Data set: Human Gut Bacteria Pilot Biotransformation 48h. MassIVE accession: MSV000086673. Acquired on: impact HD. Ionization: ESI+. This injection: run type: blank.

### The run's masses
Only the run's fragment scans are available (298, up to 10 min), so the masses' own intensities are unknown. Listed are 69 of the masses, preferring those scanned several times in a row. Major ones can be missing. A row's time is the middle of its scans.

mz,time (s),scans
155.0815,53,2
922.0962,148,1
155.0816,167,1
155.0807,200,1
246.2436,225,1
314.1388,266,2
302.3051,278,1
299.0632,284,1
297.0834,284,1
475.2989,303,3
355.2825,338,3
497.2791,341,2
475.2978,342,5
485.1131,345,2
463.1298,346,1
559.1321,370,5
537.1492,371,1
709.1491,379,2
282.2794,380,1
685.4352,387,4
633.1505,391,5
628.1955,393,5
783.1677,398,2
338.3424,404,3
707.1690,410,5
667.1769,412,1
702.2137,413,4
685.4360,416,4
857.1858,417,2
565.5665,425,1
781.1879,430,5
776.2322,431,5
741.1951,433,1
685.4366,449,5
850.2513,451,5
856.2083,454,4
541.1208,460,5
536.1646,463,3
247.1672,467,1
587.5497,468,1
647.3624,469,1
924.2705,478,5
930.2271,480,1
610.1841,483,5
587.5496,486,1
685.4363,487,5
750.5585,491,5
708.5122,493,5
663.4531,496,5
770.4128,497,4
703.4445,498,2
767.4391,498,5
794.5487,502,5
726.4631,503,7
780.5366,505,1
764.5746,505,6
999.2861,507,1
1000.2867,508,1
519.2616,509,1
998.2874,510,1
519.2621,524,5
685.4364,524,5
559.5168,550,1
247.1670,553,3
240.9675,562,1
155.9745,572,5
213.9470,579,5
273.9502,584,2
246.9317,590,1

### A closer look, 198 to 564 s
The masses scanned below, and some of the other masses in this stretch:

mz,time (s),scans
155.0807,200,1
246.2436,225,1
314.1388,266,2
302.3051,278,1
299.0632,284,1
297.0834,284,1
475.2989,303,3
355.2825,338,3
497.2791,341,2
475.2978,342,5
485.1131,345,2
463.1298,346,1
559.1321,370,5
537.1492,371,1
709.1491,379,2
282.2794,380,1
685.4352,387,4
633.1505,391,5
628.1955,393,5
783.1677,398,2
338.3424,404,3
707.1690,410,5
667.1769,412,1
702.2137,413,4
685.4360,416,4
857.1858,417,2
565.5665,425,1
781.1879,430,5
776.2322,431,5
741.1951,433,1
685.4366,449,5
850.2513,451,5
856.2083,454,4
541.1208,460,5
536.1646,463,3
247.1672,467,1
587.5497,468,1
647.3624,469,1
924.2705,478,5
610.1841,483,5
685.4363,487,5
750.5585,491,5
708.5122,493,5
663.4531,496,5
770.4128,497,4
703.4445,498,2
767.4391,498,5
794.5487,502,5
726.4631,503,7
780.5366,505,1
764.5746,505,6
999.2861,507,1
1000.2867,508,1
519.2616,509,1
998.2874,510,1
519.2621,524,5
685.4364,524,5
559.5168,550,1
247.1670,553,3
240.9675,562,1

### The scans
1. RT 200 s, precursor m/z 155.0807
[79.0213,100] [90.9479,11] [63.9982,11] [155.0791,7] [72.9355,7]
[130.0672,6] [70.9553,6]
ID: Likely formula C7H10N2O2 ([M+H]+, ion C7H11N2O2+). Some main peaks are unassigned, so the spectrum may be mixed.

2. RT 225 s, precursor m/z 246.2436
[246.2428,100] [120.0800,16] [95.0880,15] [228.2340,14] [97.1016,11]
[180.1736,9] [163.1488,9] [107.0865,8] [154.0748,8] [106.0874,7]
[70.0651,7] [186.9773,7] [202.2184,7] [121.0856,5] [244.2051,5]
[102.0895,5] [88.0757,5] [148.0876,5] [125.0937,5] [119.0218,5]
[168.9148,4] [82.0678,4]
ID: Ion formula C14H32NO2+; adduct and structure open.

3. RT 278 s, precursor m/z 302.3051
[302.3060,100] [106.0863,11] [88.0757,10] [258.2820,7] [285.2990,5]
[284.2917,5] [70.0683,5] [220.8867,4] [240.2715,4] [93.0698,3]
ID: Ion formula C18H40NO2+; adduct and structure open. This scan alone may not settle the call.

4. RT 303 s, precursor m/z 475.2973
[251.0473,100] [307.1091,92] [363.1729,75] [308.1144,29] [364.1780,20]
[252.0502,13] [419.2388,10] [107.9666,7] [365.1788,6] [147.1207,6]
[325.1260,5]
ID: Likely formula C28H43O4P ([M+H]+, ion C28H44O4P+). (p = 0.90). Class: Organic phosphoric acids and derivatives.
Annotated peaks: 251.0473 C12H12O4P+ | 307.1091 C16H20O4P+ (C12H24 lost) | 363.1729 C20H28O4P+ (C8H16 lost) | 419.2388 C24H36O4P+ (C4H8 lost)

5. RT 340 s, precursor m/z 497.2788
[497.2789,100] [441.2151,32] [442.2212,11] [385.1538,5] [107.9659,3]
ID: [M+H]+ of C24H40N4O5S; best candidate, uncertain: Cc1c(C)c(S(=O)(=O)NC(N)=NCCCC(N)C(=O)OC(C)(C)C)c(C)c2c1OC(C)(C)CC2. This scan alone may not settle the call. (p = 0.58).
Annotated peaks: 385.1538 C16H25N4O5S+ (C8H16 lost) | 441.2151 C20H33N4O5S+ (C4H8 lost) | 497.2789 C24H41N4O5S+ precursor
Chance of each structure for C24H40N4O5S [M+H]+: Cc1c(C)c(S(=O)(=O)NC(N)=NCCCC(N)C(=O)OC(C)(C)C)c(C)c2c1OC(C)(C)CC2, p=58% | other, p=42%

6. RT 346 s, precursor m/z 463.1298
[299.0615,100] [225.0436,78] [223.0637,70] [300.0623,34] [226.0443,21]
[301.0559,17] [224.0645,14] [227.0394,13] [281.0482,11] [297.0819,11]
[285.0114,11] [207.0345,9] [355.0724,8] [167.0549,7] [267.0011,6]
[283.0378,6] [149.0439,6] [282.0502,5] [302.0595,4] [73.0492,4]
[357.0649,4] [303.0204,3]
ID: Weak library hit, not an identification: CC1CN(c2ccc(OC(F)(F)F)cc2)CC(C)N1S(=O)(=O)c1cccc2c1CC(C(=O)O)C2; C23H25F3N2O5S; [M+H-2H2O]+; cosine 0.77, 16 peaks.

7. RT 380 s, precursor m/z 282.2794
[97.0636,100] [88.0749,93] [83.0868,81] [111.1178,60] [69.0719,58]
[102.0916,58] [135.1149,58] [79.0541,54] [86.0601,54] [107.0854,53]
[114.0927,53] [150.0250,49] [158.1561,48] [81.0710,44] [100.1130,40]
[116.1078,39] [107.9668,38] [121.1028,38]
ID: Ion formula C18H36NO+; adduct and structure open. (p = 0.98). Class: Fatty Acyls.
Annotated peaks: 79.0541 C6H7+ | 81.0710 C6H9+ | 83.0868 C6H11+ (C12H25NO lost) | 86.0601 C4H8NO+ (C14H28 lost) | 88.0749 C4H10NO+ (C14H26 lost) | 100.1130 C6H14N+ (C12H22O lost) | 102.0916 C5H12NO+ (C13H24 lost) | 107.0854 C8H11+ | 111.1178 C8H15+ (C10H21NO lost) | 114.0927 C6H12NO+ (C12H24 lost) | 116.1078 C6H14NO+ (C12H22 lost)

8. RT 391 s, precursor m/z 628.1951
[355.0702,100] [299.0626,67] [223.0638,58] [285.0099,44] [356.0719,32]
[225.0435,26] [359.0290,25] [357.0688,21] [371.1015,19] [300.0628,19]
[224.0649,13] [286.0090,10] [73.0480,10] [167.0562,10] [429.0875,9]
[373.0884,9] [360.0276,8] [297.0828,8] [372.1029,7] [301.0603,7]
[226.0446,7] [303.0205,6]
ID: Likely siloxane background ion. (p = 0.95)

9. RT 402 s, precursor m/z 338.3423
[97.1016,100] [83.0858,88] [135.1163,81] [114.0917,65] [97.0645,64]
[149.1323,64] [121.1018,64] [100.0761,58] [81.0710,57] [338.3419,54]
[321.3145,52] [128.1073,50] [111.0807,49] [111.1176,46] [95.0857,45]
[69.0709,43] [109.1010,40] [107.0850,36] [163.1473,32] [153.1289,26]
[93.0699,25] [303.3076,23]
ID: Likely formula C22H43NO ([M+H]+, ion C22H44NO+). (p = 0.96). Class: Fatty Acyls.
Annotated peaks: 69.0709 C5H9+ | 81.0710 C6H9+ | 83.0858 C6H11+ | 93.0699 C7H9+ | 95.0857 C7H11+ | 97.0645 C6H9O+ | 97.1016 C7H13+ | 100.0761 C5H10NO+ | 107.0850 C8H11+ | 109.1010 C8H13+ | 111.0807 C7H11O+ | 111.1176 C8H15+ | 114.0917 C6H12NO+ | 121.1018 C9H13+ | 128.1073 C7H14NO+ | 135.1163 C10H15+ | 149.1323 C11H17+ | 153.1289 C10H17O+ (C12H27N lost) | 163.1473 C12H19+ | 303.3076 C22H39+ (H2O + NH3 lost) | 321.3145 C22H41O+ (NH3 lost) | 338.3419 C22H44NO+ precursor

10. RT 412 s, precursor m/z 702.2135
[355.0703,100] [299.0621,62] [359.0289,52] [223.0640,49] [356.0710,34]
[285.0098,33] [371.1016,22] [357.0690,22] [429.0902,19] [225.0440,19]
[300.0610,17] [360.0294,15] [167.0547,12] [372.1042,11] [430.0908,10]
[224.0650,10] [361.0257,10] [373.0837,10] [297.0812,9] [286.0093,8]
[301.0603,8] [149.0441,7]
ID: Likely siloxane background ion. (p = 0.95)

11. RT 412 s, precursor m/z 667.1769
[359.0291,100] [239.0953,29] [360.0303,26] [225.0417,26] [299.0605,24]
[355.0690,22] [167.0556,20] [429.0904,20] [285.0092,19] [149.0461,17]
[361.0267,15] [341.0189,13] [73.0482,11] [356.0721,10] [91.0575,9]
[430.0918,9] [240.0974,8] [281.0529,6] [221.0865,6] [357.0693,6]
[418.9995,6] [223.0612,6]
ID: Likely siloxane background ion. (p = 0.95)

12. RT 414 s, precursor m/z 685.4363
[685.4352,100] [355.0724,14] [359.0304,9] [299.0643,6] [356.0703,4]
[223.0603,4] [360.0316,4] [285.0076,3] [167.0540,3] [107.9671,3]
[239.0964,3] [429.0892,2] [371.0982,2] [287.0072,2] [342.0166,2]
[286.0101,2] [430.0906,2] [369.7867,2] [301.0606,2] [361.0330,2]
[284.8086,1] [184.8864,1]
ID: Likely siloxane background ion. This scan alone may not settle the call. (p = 0.93)

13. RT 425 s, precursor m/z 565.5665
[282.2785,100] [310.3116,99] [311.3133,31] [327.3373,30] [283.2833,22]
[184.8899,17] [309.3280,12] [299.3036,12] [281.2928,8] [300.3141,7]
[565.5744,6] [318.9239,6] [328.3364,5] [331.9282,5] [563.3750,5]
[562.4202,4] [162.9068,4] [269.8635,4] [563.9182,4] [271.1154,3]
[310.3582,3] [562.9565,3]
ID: Ion formula probably C36H73N2O2+. This spectrum alone may not be enough to confirm it. (p = 0.73).
Annotated peaks: 282.2785 C18H36NO+ | 309.3280 C20H41N2+ | 310.3116 C20H40NO+ | 327.3373 C20H43N2O+ | 565.5744 C36H73N2O2+ precursor
Chance of each structure for C36H72N2O2 [M+H]+: N-[2-(hexadecanoylamino)ethyl]octadecanamide, CCCCCCCCCCCCCCCCCC(=O)NCCNC(=O)CCCCCCCCCCCCCCC, p=10% | CCCCCCCCCCCCCCCC(=O)NCCN(CC)C(=O)CCCCCCCCCCCCCCC (in silico), p=4% | other, p=86%

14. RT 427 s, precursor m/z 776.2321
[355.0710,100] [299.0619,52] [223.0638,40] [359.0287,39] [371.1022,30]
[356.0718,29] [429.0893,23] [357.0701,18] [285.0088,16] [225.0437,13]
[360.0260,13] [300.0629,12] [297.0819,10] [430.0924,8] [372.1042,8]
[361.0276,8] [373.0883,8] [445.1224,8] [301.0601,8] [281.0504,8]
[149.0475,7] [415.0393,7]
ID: Likely siloxane background ion. (p = 0.95)

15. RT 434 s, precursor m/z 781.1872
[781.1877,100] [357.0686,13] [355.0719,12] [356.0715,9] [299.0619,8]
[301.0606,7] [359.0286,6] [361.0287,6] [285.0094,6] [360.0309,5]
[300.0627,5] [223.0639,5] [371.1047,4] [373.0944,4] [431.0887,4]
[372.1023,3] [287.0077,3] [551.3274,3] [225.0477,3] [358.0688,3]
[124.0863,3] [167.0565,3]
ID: Likely siloxane background ion. This scan alone may not settle the call. (p = 0.93)

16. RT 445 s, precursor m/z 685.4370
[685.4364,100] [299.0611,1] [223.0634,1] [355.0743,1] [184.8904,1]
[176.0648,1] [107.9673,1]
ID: Likely siloxane background ion. (p = 0.95)

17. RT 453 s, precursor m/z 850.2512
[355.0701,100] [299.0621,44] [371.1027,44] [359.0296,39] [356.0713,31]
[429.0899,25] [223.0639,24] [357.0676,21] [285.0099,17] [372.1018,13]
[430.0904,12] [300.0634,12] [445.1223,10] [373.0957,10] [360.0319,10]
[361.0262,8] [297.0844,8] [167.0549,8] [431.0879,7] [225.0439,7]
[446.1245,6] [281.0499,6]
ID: Likely siloxane background ion. (p = 0.95)

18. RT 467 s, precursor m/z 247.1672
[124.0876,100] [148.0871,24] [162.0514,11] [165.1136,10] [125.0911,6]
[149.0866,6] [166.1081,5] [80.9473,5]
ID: Ion formula probably C12H19N6+. (p = 0.74).
Annotated peaks: 124.0876 C6H10N3+ (C6H9N3 lost) | 148.0871 C8H10N3+ (C4H9N3 lost) | 165.1136 C8H13N4+ (C4H6N2 lost) | 166.1081 C7H12N5+ (C5H7N lost)

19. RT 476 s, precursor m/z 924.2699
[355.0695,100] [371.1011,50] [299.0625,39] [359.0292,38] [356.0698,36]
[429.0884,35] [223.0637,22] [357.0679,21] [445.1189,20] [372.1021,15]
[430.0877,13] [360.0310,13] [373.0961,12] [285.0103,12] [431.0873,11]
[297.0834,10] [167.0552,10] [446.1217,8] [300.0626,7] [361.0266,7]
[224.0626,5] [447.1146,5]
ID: Likely siloxane background ion. (p = 0.95)

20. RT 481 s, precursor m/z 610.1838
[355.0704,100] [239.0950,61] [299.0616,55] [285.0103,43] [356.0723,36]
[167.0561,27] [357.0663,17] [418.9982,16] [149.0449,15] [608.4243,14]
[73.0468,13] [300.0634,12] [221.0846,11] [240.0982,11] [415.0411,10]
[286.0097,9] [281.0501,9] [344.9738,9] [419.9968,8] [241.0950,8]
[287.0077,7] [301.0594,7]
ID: Likely siloxane background ion. This scan alone may not settle the call. (p = 0.93)

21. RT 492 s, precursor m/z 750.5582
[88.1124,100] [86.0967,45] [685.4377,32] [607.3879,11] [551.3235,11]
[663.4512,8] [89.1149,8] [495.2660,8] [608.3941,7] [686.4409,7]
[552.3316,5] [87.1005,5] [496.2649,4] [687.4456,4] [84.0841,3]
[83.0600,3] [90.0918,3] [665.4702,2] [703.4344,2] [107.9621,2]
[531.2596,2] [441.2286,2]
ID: By mass alone: 88.1124 C5H14N+, 86.0967 C5H12N+. Possible markers: 86.0967 (leucine or isoleucine immonium).

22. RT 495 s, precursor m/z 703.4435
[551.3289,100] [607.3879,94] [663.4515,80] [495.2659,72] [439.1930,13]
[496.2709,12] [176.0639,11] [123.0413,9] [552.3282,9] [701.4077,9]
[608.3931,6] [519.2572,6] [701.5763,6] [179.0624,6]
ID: Ion formula probably C42H65NaO5P+. (p = 0.87).
Annotated peaks: 123.0413 C5H8NaO2+ | 176.0639 C14H8+• | 607.3879 C36H57NaO4P+ (C6H8O lost)

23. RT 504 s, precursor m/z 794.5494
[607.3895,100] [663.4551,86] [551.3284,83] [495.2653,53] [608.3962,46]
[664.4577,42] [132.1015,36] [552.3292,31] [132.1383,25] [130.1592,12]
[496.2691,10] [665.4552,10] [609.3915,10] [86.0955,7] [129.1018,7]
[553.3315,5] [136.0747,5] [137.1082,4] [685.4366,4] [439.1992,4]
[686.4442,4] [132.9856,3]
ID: By mass alone: 132.1383 C7H18NO+, 130.1592 C8H20N+, 86.0955 C5H12N+.

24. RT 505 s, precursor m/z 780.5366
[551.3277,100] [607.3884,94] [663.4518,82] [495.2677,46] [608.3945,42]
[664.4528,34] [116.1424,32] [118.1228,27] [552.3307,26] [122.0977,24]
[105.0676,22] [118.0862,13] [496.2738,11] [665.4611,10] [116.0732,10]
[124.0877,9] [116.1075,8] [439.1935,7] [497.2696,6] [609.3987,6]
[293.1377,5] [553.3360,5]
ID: By mass alone: 122.0977 C8H12N+, 118.1228 C6H16NO+, 118.0862 C5H12NO2+.

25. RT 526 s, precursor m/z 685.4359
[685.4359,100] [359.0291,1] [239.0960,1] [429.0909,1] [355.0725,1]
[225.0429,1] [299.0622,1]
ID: Likely siloxane background ion. (p = 0.95)

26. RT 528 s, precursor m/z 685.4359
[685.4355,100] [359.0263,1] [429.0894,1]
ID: Likely siloxane background ion. This scan alone may not settle the call. (p = 0.93)

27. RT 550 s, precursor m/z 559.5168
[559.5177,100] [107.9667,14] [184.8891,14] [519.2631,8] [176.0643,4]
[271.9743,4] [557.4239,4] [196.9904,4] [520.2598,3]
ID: Likely inorganic or metal-containing ion. This scan alone may not settle the call. (p = 0.76)

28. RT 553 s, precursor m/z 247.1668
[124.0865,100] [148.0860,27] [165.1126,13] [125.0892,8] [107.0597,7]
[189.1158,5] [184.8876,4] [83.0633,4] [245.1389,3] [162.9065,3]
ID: Ion formula probably C12H19N6+. This scan alone may not settle the call. (p = 0.88).
Annotated peaks: 107.0597 C6H7N2+ (C6H12N4 lost) | 124.0865 C6H10N3+ (C6H9N3 lost)

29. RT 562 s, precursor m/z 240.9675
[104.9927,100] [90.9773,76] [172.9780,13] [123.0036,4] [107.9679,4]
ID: Reads as salt cluster ion (C4H5O6Na4+). (p = 0.97)

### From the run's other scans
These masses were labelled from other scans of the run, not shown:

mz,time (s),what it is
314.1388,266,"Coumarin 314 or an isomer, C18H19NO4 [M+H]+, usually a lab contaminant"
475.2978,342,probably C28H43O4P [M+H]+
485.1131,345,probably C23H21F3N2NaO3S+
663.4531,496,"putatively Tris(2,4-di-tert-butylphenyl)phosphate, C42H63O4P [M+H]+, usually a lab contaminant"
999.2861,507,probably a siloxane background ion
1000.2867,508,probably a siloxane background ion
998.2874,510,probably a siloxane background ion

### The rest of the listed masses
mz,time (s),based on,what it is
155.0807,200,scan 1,probably C7H10N2O2 [M+H]+ (the spectrum may be mixed)
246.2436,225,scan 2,probably C14H32NO2+
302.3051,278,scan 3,probably C18H40NO2+
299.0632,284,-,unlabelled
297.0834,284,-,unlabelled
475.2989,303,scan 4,probably C28H43O4P [M+H]+
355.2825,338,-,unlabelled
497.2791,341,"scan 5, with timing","tentatively Cc1c(C)c(S(=O)(=O)NC(N)=NCCCC(N)C(=O)OC(C)(C)C)c(C)c2c1OC(C)(C)CC2, C24H40N4O5S [M+H]+, though it may just be [M+Na]+ of the molecule that gives 475.2978 (C28H43O4P)"
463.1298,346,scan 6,unlabelled
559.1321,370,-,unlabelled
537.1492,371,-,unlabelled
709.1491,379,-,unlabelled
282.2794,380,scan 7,C18H36NO+
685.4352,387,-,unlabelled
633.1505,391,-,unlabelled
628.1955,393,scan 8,probably a siloxane background ion
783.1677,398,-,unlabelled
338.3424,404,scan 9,probably C22H43NO [M+H]+
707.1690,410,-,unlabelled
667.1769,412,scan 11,probably a siloxane background ion
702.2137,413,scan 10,probably a siloxane background ion
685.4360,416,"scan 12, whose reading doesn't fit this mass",unlabelled
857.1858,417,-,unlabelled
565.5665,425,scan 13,tentatively C36H73N2O2+
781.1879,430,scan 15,probably a siloxane background ion
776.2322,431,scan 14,probably a siloxane background ion
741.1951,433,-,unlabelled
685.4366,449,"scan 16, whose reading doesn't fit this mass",unlabelled
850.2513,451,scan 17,probably a siloxane background ion
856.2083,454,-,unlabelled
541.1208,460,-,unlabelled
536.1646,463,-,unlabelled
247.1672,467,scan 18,tentatively C12H19N6+
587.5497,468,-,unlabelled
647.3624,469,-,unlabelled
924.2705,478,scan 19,probably a siloxane background ion
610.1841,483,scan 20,probably a siloxane background ion
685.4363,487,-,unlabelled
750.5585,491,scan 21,unlabelled
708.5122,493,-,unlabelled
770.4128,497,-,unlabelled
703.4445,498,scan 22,tentatively C42H65NaO5P+
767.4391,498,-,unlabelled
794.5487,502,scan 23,unlabelled
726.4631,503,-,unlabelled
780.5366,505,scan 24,unlabelled
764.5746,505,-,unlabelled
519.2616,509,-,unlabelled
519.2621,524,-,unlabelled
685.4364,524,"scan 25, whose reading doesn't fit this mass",unlabelled
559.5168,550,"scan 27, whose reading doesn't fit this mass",unlabelled
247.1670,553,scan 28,tentatively C12H19N6+
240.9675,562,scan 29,probably a salt cluster ion